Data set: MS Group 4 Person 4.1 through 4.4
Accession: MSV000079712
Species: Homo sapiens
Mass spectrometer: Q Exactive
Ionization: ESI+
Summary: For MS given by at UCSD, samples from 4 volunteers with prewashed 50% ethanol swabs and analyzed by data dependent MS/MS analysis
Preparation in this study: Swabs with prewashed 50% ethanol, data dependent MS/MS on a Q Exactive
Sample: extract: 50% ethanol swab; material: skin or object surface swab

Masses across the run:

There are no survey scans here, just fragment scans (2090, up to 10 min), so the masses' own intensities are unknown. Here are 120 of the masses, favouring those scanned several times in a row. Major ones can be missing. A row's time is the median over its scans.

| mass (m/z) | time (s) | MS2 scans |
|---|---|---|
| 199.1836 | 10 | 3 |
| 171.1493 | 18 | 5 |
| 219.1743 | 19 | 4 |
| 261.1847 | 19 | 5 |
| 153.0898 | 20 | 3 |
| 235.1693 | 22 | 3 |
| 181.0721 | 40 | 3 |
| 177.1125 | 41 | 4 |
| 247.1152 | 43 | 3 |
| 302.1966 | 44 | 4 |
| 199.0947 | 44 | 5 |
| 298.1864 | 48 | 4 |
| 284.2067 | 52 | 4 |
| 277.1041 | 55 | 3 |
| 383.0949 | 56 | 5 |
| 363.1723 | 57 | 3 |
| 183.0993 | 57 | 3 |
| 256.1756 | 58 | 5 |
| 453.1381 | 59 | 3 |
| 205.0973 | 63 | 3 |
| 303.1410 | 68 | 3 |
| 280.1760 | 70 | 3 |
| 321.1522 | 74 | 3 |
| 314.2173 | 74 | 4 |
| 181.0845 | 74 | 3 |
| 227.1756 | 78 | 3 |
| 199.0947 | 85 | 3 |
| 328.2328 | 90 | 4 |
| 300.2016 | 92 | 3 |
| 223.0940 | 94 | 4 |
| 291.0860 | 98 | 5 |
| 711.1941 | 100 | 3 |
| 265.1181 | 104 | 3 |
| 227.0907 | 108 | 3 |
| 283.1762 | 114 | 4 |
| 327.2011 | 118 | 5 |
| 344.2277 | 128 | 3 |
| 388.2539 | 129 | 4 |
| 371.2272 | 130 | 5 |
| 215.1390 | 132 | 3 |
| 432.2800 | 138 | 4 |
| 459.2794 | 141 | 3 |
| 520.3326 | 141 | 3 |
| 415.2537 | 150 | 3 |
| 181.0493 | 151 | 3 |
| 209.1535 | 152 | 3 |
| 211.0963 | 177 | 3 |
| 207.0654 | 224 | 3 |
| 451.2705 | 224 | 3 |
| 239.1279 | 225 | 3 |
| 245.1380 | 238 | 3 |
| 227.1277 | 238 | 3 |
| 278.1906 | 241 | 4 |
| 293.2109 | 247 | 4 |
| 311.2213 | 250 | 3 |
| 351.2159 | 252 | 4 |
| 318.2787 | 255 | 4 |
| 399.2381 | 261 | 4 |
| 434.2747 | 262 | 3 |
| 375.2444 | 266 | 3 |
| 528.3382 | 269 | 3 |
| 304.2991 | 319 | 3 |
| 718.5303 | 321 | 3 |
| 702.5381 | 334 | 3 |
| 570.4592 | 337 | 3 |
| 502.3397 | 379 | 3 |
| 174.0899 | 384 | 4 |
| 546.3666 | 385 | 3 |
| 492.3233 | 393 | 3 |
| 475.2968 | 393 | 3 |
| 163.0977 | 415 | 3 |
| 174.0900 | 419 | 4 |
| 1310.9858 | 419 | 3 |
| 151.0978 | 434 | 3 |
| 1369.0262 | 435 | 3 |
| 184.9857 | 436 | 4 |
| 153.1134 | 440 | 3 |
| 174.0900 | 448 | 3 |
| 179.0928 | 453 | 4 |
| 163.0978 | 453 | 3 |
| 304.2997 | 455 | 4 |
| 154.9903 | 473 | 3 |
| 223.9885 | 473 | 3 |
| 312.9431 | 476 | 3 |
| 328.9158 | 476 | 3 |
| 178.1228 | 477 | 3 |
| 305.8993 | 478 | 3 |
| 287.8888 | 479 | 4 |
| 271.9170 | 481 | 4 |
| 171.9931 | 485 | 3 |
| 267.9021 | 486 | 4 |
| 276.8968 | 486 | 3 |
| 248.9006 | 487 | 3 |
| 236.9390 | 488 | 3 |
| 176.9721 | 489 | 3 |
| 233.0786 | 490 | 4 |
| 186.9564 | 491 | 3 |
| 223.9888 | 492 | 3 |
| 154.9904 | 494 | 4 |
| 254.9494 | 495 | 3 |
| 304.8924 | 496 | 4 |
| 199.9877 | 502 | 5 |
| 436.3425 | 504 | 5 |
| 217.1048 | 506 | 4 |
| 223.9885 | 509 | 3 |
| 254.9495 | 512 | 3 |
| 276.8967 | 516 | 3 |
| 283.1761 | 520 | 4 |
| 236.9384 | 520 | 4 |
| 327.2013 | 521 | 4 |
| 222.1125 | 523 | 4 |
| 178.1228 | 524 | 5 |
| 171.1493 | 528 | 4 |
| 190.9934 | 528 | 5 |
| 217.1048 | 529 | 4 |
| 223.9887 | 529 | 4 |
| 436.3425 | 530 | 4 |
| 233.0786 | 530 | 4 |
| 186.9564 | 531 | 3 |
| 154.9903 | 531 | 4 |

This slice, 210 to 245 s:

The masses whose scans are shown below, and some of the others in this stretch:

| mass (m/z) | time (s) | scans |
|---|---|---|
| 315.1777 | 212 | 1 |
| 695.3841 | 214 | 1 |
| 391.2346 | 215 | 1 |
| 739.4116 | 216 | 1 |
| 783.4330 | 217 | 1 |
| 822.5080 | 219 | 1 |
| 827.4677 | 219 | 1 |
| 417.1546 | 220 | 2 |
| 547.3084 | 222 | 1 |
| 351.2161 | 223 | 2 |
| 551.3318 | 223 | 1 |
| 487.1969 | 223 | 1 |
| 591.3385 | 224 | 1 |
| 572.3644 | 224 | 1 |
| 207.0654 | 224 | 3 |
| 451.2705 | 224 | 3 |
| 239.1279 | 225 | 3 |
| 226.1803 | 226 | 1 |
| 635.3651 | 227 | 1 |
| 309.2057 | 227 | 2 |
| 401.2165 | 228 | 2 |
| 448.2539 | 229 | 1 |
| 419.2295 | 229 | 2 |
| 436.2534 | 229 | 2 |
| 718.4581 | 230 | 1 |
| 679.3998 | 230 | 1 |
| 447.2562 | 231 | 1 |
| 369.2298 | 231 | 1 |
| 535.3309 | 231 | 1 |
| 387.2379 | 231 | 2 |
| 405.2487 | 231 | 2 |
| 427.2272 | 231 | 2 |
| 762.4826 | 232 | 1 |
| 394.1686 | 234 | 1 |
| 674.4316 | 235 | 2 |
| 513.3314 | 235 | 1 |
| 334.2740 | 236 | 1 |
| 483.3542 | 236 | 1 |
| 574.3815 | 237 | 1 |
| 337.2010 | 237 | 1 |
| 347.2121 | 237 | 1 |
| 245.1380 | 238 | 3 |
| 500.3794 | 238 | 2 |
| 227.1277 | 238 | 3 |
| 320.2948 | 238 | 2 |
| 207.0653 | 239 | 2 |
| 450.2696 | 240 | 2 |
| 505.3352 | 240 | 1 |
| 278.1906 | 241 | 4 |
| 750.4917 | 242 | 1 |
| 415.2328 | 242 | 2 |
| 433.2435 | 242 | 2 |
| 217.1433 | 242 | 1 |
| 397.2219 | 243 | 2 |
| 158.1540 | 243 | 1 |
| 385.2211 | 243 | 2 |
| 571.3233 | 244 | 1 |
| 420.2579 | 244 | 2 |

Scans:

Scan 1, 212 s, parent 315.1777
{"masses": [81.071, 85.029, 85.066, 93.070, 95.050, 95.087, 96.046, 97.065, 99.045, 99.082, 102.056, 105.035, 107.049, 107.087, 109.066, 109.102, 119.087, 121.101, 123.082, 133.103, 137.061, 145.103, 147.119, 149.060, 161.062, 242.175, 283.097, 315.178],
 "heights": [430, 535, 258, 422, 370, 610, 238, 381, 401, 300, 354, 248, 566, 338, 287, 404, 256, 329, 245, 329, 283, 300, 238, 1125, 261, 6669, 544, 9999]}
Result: By mass alone: 109.102 C8H13+, 107.049 C7H7O+, 99.045 C5H7O2+, 97.065 C6H9O+, 95.050 C6H7O+, 93.070 C7H9+, 85.029 C4H5O2+, 81.071 C6H9+. Formula: undetermined. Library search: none.

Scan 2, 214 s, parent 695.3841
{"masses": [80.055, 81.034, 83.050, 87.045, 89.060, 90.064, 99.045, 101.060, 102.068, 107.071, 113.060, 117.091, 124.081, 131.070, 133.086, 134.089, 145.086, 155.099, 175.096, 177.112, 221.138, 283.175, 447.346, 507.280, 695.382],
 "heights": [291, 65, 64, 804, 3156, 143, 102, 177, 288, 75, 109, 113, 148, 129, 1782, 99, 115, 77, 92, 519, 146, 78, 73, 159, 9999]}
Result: Ion formula probably C31H60NaO15+. This ion alone may not settle the call.
Peak formulas, by exact mass: 87.045 C4H7O2+ | 89.060 C4H9O2+ | 101.060 C5H9O2+ | 131.070 C6H11O3+ | 221.138 C10H21O5+ | 695.382 C31H60NaO15+ precursor

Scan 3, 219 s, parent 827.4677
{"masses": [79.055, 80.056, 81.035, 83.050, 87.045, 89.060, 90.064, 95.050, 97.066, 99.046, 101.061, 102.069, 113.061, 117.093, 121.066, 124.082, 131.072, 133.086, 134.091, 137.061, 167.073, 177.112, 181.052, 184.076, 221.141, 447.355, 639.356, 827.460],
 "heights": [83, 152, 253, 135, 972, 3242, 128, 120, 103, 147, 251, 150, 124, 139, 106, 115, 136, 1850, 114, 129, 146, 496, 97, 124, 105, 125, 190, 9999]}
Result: By mass alone: 89.060 C4H9O2+, 87.045 C4H7O2+. Possible markers: 89.060 (polyethylene glycol unit). Formula: undetermined. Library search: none.

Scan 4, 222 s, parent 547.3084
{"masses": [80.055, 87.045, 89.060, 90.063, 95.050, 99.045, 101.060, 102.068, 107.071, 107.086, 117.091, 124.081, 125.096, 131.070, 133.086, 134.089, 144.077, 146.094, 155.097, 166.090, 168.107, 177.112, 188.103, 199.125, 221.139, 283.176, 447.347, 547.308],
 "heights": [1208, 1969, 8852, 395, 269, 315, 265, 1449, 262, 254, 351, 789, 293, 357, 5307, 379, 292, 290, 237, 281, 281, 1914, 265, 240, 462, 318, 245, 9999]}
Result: Ion formula probably C25H48NaO11+. This ion alone may not settle the call.
Peak formulas, by exact mass: 87.045 C4H7O2+ | 89.060 C4H9O2+ | 131.070 C6H11O3+ | 221.139 C10H21O5+ | 547.308 C25H48NaO11+ precursor

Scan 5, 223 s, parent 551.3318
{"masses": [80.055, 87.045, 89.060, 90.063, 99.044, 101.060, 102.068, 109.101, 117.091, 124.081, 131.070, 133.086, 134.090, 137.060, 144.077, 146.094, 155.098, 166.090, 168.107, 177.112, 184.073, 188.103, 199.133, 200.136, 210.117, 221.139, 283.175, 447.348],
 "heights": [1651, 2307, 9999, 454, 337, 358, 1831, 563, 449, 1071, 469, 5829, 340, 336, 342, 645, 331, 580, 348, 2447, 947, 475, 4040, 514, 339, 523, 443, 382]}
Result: By mass alone: 109.101 C8H13+, 89.060 C4H9O2+, 87.045 C4H7O2+. Possible markers: 89.060 (polyethylene glycol unit). Ranked ion formulas (unconfirmed): C29H47N2O8+, score 0.25. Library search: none.

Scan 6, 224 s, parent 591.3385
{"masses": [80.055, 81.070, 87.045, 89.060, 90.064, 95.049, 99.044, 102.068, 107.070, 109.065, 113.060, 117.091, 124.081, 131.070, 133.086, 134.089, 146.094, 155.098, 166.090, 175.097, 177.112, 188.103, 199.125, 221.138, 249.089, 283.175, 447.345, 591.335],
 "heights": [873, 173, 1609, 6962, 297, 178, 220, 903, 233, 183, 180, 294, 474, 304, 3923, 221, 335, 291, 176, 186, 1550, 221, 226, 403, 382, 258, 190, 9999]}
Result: By mass alone: 89.060 C4H9O2+, 87.045 C4H7O2+. Possible markers: 89.060 (polyethylene glycol unit). Formula: undetermined. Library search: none.

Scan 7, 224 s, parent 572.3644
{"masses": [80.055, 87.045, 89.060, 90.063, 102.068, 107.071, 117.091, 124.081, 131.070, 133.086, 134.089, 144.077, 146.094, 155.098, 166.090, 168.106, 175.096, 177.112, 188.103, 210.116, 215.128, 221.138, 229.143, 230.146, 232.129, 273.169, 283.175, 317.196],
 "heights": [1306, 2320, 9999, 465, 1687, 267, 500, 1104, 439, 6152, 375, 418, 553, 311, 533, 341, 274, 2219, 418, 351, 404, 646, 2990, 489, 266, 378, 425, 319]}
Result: Tentatively O=C(CCCCCCCCC(=O)OCCOCCOCCOCCO)OCCOCCOCCOCCO (C26H50O12, [M+NH4]+). A better scan would help confirm this.
Peak formulas, by exact mass: 87.045 C4H7O2+ | 89.060 C4H9O2+ | 117.091 C6H13O2+ | 131.070 C6H11O3+ | 215.128 C11H19O4+ | 221.138 C10H21O5+ | 229.143 C12H21O4+ | 283.175 C12H27O7+
Structure candidates for C26H50O12 [M+NH4]+, most likely first: O=C(CCCCCCCCC(=O)OCCOCCOCCOCCO)OCCOCCOCCOCCO 61% | none of these 39%

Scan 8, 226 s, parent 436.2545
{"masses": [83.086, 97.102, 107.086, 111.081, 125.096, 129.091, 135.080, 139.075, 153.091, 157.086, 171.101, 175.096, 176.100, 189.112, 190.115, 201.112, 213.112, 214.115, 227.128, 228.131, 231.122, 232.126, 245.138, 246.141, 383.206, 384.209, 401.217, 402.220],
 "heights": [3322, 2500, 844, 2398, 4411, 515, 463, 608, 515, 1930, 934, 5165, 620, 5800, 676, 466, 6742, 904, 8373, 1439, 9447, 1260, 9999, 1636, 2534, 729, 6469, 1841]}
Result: Ion formula probably C20H38NO9+.
Peak formulas, by exact mass: 83.086 C6H11+ | 97.102 C7H13+ | 107.086 C8H11+ | 111.081 C7H11O+ | 125.096 C8H13O+ | 129.091 C7H13O2+ | 135.080 C9H11O+ | 139.075 C8H11O2+ | 153.091 C9H13O2+ | 157.086 C8H13O3+ | 171.101 C9H15O3+ | 175.096 C8H15O4+ | 189.112 C9H17O4+ | 201.112 C10H17O4+ | 213.112 C11H17O4+ | 227.128 C12H19O4+ | 231.122 C11H19O5+ | 245.138 C12H21O5+ | 383.206 C20H31O7+ | 401.217 C20H33O8+

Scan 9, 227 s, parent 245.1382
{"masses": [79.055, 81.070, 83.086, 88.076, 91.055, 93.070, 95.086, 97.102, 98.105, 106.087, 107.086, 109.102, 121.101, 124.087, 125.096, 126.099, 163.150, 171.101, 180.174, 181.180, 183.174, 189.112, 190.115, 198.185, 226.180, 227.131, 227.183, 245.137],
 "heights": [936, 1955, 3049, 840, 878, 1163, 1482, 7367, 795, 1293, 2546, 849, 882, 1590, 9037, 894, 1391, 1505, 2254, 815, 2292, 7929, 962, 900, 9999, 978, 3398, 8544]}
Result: Ion formula probably C12H21O5+.
Peak formulas, by exact mass: 79.055 C6H7+ | 81.070 C6H9+ | 83.086 C6H11+ | 91.055 C7H7+ | 93.070 C7H9+ | 95.086 C7H11+ | 97.102 C7H13+ | 107.086 C8H11+ | 109.102 C8H13+ | 121.101 C9H13+ | 125.096 C8H13O+ | 171.101 C9H15O3+ | 189.112 C9H17O4+ | 245.137 C12H21O5+ precursor

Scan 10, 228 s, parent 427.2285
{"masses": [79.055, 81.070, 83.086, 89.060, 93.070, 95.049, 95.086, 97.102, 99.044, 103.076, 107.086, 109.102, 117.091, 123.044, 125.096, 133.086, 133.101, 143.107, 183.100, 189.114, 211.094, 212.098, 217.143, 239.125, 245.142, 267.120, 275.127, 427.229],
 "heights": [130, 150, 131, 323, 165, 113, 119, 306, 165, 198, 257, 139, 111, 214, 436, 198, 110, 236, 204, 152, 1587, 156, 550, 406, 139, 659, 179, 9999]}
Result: Ion formula probably C20H36NaO8+.
Peak formulas, by exact mass: 79.055 C6H7+ | 81.070 C6H9+ | 83.086 C6H11+ | 89.060 C4H9O2+ | 93.070 C7H9+ | 95.049 C6H7O+ | 95.086 C7H11+ | 97.102 C7H13+ | 99.044 C5H7O2+ | 103.076 C5H11O2+ | 107.086 C8H11+ | 109.102 C8H13+ | 117.091 C6H13O2+ | 123.044 C7H7O2+ | 125.096 C8H13O+ | 143.107 C8H15O2+ | 183.100 C8H16NaO3+ | 211.094 C9H16NaO4+ | 217.143 C11H21O4+ | 239.125 C11H20NaO4+ | 267.120 C12H20NaO5+ | 427.229 C20H36NaO8+ precursor

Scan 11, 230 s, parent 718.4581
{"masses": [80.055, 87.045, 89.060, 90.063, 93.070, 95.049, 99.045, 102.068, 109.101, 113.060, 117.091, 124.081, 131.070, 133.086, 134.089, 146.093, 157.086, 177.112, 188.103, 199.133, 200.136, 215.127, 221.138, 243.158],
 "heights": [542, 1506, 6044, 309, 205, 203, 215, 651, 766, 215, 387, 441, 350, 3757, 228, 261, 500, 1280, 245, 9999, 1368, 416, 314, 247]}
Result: C33H68NO15+; most likely C33H64O15 as [M+NH4]+. No structure assigned.
Peak formulas, by exact mass: 87.045 C4H7O2+ | 89.060 C4H9O2+ | 109.101 C8H13+ | 157.086 C8H13O3+ | 199.133 C11H19O3+ | 215.127 C11H19O4+

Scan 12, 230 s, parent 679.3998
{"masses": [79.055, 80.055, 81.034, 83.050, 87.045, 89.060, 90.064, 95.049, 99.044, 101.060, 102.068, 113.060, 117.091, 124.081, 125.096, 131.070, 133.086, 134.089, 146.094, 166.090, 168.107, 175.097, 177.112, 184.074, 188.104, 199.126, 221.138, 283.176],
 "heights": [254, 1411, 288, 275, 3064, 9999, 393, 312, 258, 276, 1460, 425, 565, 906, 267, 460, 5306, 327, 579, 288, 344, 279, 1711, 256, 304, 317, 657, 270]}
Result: By mass alone: 117.091 C6H13O2+, 89.060 C4H9O2+, 87.045 C4H7O2+. Possible markers: 89.060 (polyethylene glycol unit). Formula: undetermined. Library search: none.

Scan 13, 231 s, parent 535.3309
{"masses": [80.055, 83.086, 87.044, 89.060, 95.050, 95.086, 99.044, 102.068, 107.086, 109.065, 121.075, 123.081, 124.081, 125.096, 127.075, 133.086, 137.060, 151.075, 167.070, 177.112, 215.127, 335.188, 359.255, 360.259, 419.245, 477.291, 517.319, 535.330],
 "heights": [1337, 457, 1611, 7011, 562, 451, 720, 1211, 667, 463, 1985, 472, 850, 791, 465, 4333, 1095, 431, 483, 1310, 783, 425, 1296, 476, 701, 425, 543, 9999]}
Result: By mass alone: 125.096 C8H13O+, 123.081 C8H11O+, 121.075 C7H9N2+, 109.065 C7H9O+, 107.086 C8H11+, 99.044 C5H7O2+, 95.086 C7H11+, 95.050 C6H7O+, 89.060 C4H9O2+, 87.044 C4H7O2+, 83.086 C6H11+. Possible markers: 89.060 (polyethylene glycol unit). Formula: undetermined. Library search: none.

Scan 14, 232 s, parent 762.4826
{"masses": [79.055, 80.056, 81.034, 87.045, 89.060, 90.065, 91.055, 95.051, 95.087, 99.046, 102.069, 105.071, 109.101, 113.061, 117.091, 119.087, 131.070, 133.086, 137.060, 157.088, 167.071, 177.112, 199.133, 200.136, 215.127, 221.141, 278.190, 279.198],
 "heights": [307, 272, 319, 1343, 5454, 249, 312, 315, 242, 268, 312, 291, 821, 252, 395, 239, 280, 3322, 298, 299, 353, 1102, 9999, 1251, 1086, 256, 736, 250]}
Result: Ion formula probably C35H72NO16+.
Peak formulas, by exact mass: 87.045 C4H7O2+ | 89.060 C4H9O2+ | 109.101 C8H13+ | 199.133 C11H19O3+ | 215.127 C11H19O4+ | 278.190 C20H24N+

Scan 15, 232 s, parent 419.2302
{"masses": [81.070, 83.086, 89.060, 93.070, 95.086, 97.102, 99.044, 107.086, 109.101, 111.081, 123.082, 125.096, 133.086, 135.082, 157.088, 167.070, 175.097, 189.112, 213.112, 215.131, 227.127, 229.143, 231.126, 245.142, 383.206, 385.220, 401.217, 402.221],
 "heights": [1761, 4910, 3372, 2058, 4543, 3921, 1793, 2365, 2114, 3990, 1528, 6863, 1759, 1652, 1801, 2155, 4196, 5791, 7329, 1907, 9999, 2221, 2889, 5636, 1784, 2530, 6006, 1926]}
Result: By mass alone: 125.096 C8H13O+, 111.081 C7H11O+, 109.101 C8H13+, 107.086 C8H11+, 99.044 C5H7O2+, 97.102 C7H13+, 95.086 C7H11+, 93.070 C7H9+, 89.060 C4H9O2+, 83.086 C6H11+, 81.070 C6H9+. Possible markers: 89.060 (polyethylene glycol unit). Ranked ion formulas (unconfirmed): C19H36N2O6P+, score 0.10. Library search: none.

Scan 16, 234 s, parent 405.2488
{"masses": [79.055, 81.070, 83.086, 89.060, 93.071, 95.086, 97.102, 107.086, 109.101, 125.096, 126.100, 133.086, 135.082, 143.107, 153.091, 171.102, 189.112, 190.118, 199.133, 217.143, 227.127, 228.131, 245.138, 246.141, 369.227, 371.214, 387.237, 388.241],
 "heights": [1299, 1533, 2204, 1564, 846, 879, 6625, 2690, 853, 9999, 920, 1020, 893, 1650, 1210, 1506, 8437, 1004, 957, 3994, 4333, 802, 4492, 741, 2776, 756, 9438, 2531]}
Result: Ion formula probably C20H37O8+.
Peak formulas, by exact mass: 79.055 C6H7+ | 81.070 C6H9+ | 83.086 C6H11+ | 89.060 C4H9O2+ | 95.086 C7H11+ | 97.102 C7H13+ | 107.086 C8H11+ | 109.101 C8H13+ | 125.096 C8H13O+ | 143.107 C8H15O2+ | 153.091 C9H13O2+ | 171.102 C9H15O3+ | 189.112 C9H17O4+ | 199.133 C11H19O3+ | 217.143 C11H21O4+ | 227.127 C12H19O4+ | 245.138 C12H21O5+ | 369.227 C20H33O6+ | 387.237 C20H35O7+

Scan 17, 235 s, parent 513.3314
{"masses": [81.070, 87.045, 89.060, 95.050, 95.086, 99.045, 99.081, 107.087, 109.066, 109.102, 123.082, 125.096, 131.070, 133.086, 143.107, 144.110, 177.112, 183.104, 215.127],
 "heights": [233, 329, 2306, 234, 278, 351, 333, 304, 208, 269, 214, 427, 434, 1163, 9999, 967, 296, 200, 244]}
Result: By mass alone: 143.107 C8H15O2+, 89.060 C4H9O2+. Possible markers: 89.060 (polyethylene glycol unit). Formula: undetermined. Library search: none.

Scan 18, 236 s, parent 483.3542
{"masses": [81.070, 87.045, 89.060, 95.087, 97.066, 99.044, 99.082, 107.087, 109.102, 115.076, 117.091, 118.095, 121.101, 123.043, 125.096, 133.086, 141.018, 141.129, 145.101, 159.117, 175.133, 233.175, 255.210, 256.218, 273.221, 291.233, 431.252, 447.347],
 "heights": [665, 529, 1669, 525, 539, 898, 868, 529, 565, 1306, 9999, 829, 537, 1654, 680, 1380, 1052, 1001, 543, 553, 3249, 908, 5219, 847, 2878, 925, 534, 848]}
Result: Tentatively PPG (8), CC(O)COC(C)COC(C)COC(C)COC(C)COC(C)COC(C)COC(C)CO (C24H50O9, [M+H]+). Class: Organooxygen compounds. A better scan would help confirm this.
Peak formulas, by exact mass: 81.070 C6H9+ | 87.045 C4H7O2+ | 89.060 C4H9O2+ | 99.044 C5H7O2+ | 109.102 C8H13+ | 115.076 C6H11O2+ | 117.091 C6H13O2+ | 121.101 C9H13+ | 123.043 C7H7O2+ | 125.096 C8H13O+ | 141.018 C6H5O4+ | 145.101 C11H13+ | 159.117 C12H15+ | 175.133 C9H19O3+ | 233.175 C12H25O4+ | 255.210 C19H27+
Structure candidates for C24H50O9 [M+H]+, most likely first: PPG (8), CC(O)COC(C)COC(C)COC(C)COC(C)COC(C)COC(C)COC(C)CO 56% | OCCCOCCCOCCCOCCCOCCCOCCCOCCCOCCCO 3% | none of these 41%

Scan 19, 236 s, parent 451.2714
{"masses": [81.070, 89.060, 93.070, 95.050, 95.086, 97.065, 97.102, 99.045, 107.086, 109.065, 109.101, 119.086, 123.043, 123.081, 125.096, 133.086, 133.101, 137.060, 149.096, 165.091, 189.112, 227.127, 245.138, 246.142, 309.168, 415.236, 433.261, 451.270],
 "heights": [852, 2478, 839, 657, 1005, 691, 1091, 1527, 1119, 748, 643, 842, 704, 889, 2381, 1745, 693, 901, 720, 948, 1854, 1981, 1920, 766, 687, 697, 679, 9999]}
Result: Ion formula probably C21H40NO9+.

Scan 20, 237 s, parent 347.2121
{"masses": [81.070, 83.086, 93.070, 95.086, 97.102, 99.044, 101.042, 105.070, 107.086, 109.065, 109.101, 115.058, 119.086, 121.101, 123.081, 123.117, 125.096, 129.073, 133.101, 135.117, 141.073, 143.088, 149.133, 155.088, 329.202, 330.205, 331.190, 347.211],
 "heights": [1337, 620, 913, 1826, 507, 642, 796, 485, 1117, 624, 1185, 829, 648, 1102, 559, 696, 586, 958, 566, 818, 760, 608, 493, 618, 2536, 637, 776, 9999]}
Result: Best formula C23H26N2O as [M+H]+; not identified further.
Peak formulas, by exact mass: 81.070 C6H9+ | 83.086 C6H11+ | 93.070 C7H9+ | 95.086 C7H11+ | 97.102 C7H13+ | 105.070 C8H9+ | 107.086 C8H11+ | 109.065 C7H9O+ | 109.101 C8H13+ | 119.086 C9H11+ | 121.101 C9H13+ | 123.081 C8H11O+ | 123.117 C9H15+ | 125.096 C8H13O+ | 135.117 C10H15+ | 149.133 C11H17+ | 329.202 C23H25N2+ | 347.211 C23H27N2O+ precursor

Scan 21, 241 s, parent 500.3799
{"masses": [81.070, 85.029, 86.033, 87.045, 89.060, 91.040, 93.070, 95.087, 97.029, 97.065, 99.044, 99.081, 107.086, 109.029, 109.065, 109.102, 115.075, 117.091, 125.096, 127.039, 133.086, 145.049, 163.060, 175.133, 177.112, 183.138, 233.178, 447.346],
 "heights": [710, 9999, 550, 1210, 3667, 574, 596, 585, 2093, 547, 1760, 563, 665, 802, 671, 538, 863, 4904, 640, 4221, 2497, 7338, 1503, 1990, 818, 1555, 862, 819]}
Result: Comes out with scan 18, and the two masses fit one molecule, C24H50O9, as [M+H]+ there and [M+NH4]+ here. [M+NH4]+ of C24H50O9; a weak lead is PPG (8), CC(O)COC(C)COC(C)COC(C)COC(C)COC(C)COC(C)COC(C)CO or something close to it. Class: Organooxygen compounds.
Peak formulas, by exact mass: 81.070 C6H9+ | 85.029 C4H5O2+ | 87.045 C4H7O2+ | 89.060 C4H9O2+ | 91.040 C3H7O3+ | 93.070 C7H9+ | 97.029 C5H5O2+ | 97.065 C6H9O+ | 99.044 C5H7O2+ | 99.081 C6H11O+ | 107.086 C8H11+ | 109.029 C6H5O2+ | 109.065 C7H9O+ | 109.102 C8H13+ | 115.075 C6H11O2+ | 117.091 C6H13O2+ | 125.096 C8H13O+ | 127.039 C6H7O3+ | 145.049 C6H9O4+ | 163.060 C6H11O5+ | 175.133 C9H19O3+ | 183.138 C11H19O2+
Structure candidates for C24H50O9 [M+NH4]+, most likely first: PPG (8), CC(O)COC(C)COC(C)COC(C)COC(C)COC(C)COC(C)COC(C)CO 18% | OCCCOCCCOCCCOCCCOCCCOCCCOCCCOCCCO 4% | none of these 78%

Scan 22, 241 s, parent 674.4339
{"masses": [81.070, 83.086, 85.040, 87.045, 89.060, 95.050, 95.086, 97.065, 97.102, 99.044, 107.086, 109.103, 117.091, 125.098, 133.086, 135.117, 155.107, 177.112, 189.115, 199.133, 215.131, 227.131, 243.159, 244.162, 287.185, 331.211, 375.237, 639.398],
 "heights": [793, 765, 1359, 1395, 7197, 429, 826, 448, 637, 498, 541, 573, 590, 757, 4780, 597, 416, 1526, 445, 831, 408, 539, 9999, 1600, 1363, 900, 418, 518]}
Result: Ion formula probably C31H64NO14+. A better scan would help confirm this.
Peak formulas, by exact mass: 81.070 C6H9+ | 83.086 C6H11+ | 87.045 C4H7O2+ | 89.060 C4H9O2+ | 95.050 C6H7O+ | 95.086 C7H11+ | 97.065 C6H9O+ | 97.102 C7H13+ | 99.044 C5H7O2+ | 107.086 C8H11+ | 117.091 C6H13O2+ | 135.117 C10H15+ | 155.107 C9H15O2+ | 199.133 C11H19O3+ | 243.159 C13H23O4+ | 287.185 C15H27O5+ | 331.211 C17H31O6+ | 639.398 C31H59O13+

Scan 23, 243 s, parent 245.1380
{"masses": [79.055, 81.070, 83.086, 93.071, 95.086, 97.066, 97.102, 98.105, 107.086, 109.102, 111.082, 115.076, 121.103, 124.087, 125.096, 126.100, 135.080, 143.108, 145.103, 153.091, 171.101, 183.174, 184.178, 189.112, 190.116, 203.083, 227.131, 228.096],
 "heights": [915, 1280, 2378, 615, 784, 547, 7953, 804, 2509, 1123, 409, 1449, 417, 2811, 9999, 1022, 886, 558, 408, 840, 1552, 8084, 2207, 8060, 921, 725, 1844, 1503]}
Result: Mass differences fit C6H10O5 to 83.086. By mass alone: 125.096 C8H13O+, 115.076 C6H11O2+, 109.102 C8H13+, 107.086 C8H11+, 97.102 C7H13+, 97.066 C6H9O+, 95.086 C7H11+, 83.086 C6H11+, 81.070 C6H9+, 79.055 C6H7+. Formula: undetermined. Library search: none.

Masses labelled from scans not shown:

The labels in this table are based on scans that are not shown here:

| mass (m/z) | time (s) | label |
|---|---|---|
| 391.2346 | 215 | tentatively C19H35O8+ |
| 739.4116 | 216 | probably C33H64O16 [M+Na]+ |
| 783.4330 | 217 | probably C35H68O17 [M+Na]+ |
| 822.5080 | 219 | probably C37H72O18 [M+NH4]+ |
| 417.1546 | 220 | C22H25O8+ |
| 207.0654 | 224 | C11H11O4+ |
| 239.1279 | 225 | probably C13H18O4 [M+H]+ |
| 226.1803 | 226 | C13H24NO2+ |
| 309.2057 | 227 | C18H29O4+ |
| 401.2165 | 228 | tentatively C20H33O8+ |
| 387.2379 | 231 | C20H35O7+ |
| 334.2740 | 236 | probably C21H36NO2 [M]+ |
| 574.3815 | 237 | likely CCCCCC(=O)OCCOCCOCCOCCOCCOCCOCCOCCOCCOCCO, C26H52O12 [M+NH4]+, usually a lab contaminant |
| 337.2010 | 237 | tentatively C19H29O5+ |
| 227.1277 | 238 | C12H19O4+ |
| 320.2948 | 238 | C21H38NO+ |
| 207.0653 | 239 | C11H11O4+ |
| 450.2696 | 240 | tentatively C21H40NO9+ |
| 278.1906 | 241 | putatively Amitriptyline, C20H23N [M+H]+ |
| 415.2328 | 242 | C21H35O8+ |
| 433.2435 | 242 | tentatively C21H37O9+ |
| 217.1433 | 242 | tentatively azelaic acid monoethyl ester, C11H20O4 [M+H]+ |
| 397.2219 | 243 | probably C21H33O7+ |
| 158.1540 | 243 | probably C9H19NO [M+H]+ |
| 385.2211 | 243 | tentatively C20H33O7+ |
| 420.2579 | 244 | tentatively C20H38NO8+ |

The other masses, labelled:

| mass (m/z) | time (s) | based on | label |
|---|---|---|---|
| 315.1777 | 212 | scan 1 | unknown |
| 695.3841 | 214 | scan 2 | tentatively C31H60NaO15+ |
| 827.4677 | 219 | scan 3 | unknown |
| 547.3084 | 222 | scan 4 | tentatively C25H48NaO11+ |
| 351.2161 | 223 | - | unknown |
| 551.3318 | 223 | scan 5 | unknown |
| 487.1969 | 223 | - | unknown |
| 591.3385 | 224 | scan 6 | unknown |
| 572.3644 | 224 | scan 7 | tentatively O=C(CCCCCCCCC(=O)OCCOCCOCCOCCO)OCCOCCOCCOCCO, C26H50O12 [M+NH4]+, usually a lab contaminant |
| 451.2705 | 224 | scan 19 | perhaps an isotope peak of C21H40NO9+ |
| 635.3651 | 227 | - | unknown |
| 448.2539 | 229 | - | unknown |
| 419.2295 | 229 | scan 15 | unknown |
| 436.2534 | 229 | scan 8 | tentatively C20H38NO9+ |
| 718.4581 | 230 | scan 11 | probably C33H64O15 [M+NH4]+ |
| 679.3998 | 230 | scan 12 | unknown |
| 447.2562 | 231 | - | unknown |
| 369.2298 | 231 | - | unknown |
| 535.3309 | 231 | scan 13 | unknown |
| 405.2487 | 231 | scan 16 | tentatively C20H37O8+ |
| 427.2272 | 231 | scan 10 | tentatively C20H36NaO8+ |
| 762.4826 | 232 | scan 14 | tentatively C35H72NO16+ |
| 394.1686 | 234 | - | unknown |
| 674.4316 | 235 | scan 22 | tentatively C31H64NO14+ |
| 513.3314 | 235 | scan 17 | unknown |
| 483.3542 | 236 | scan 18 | tentatively PPG (8), C24H50O9 [M+H]+, usually a lab contaminant |
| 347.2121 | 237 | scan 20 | probably C23H26N2O [M+H]+ |
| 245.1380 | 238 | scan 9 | tentatively C12H21O5+ |
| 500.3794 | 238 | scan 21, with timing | probably [M+NH4]+ of the molecule that gives 483.3542 (tentatively PPG (8)), usually a lab contaminant |
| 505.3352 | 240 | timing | probably [M+Na]+ of the molecule that gives 483.3542 (tentatively PPG (8)), usually a lab contaminant |
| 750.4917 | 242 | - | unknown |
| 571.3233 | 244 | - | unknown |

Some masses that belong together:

- At 236 s, 3 masses probably come from one molecule, tentatively PPG (8) (C24H50O9), usually a lab contaminant: 483.3542 [M+H]+, 505.3352 [M+Na]+ and 500.3794 [M+NH4]+.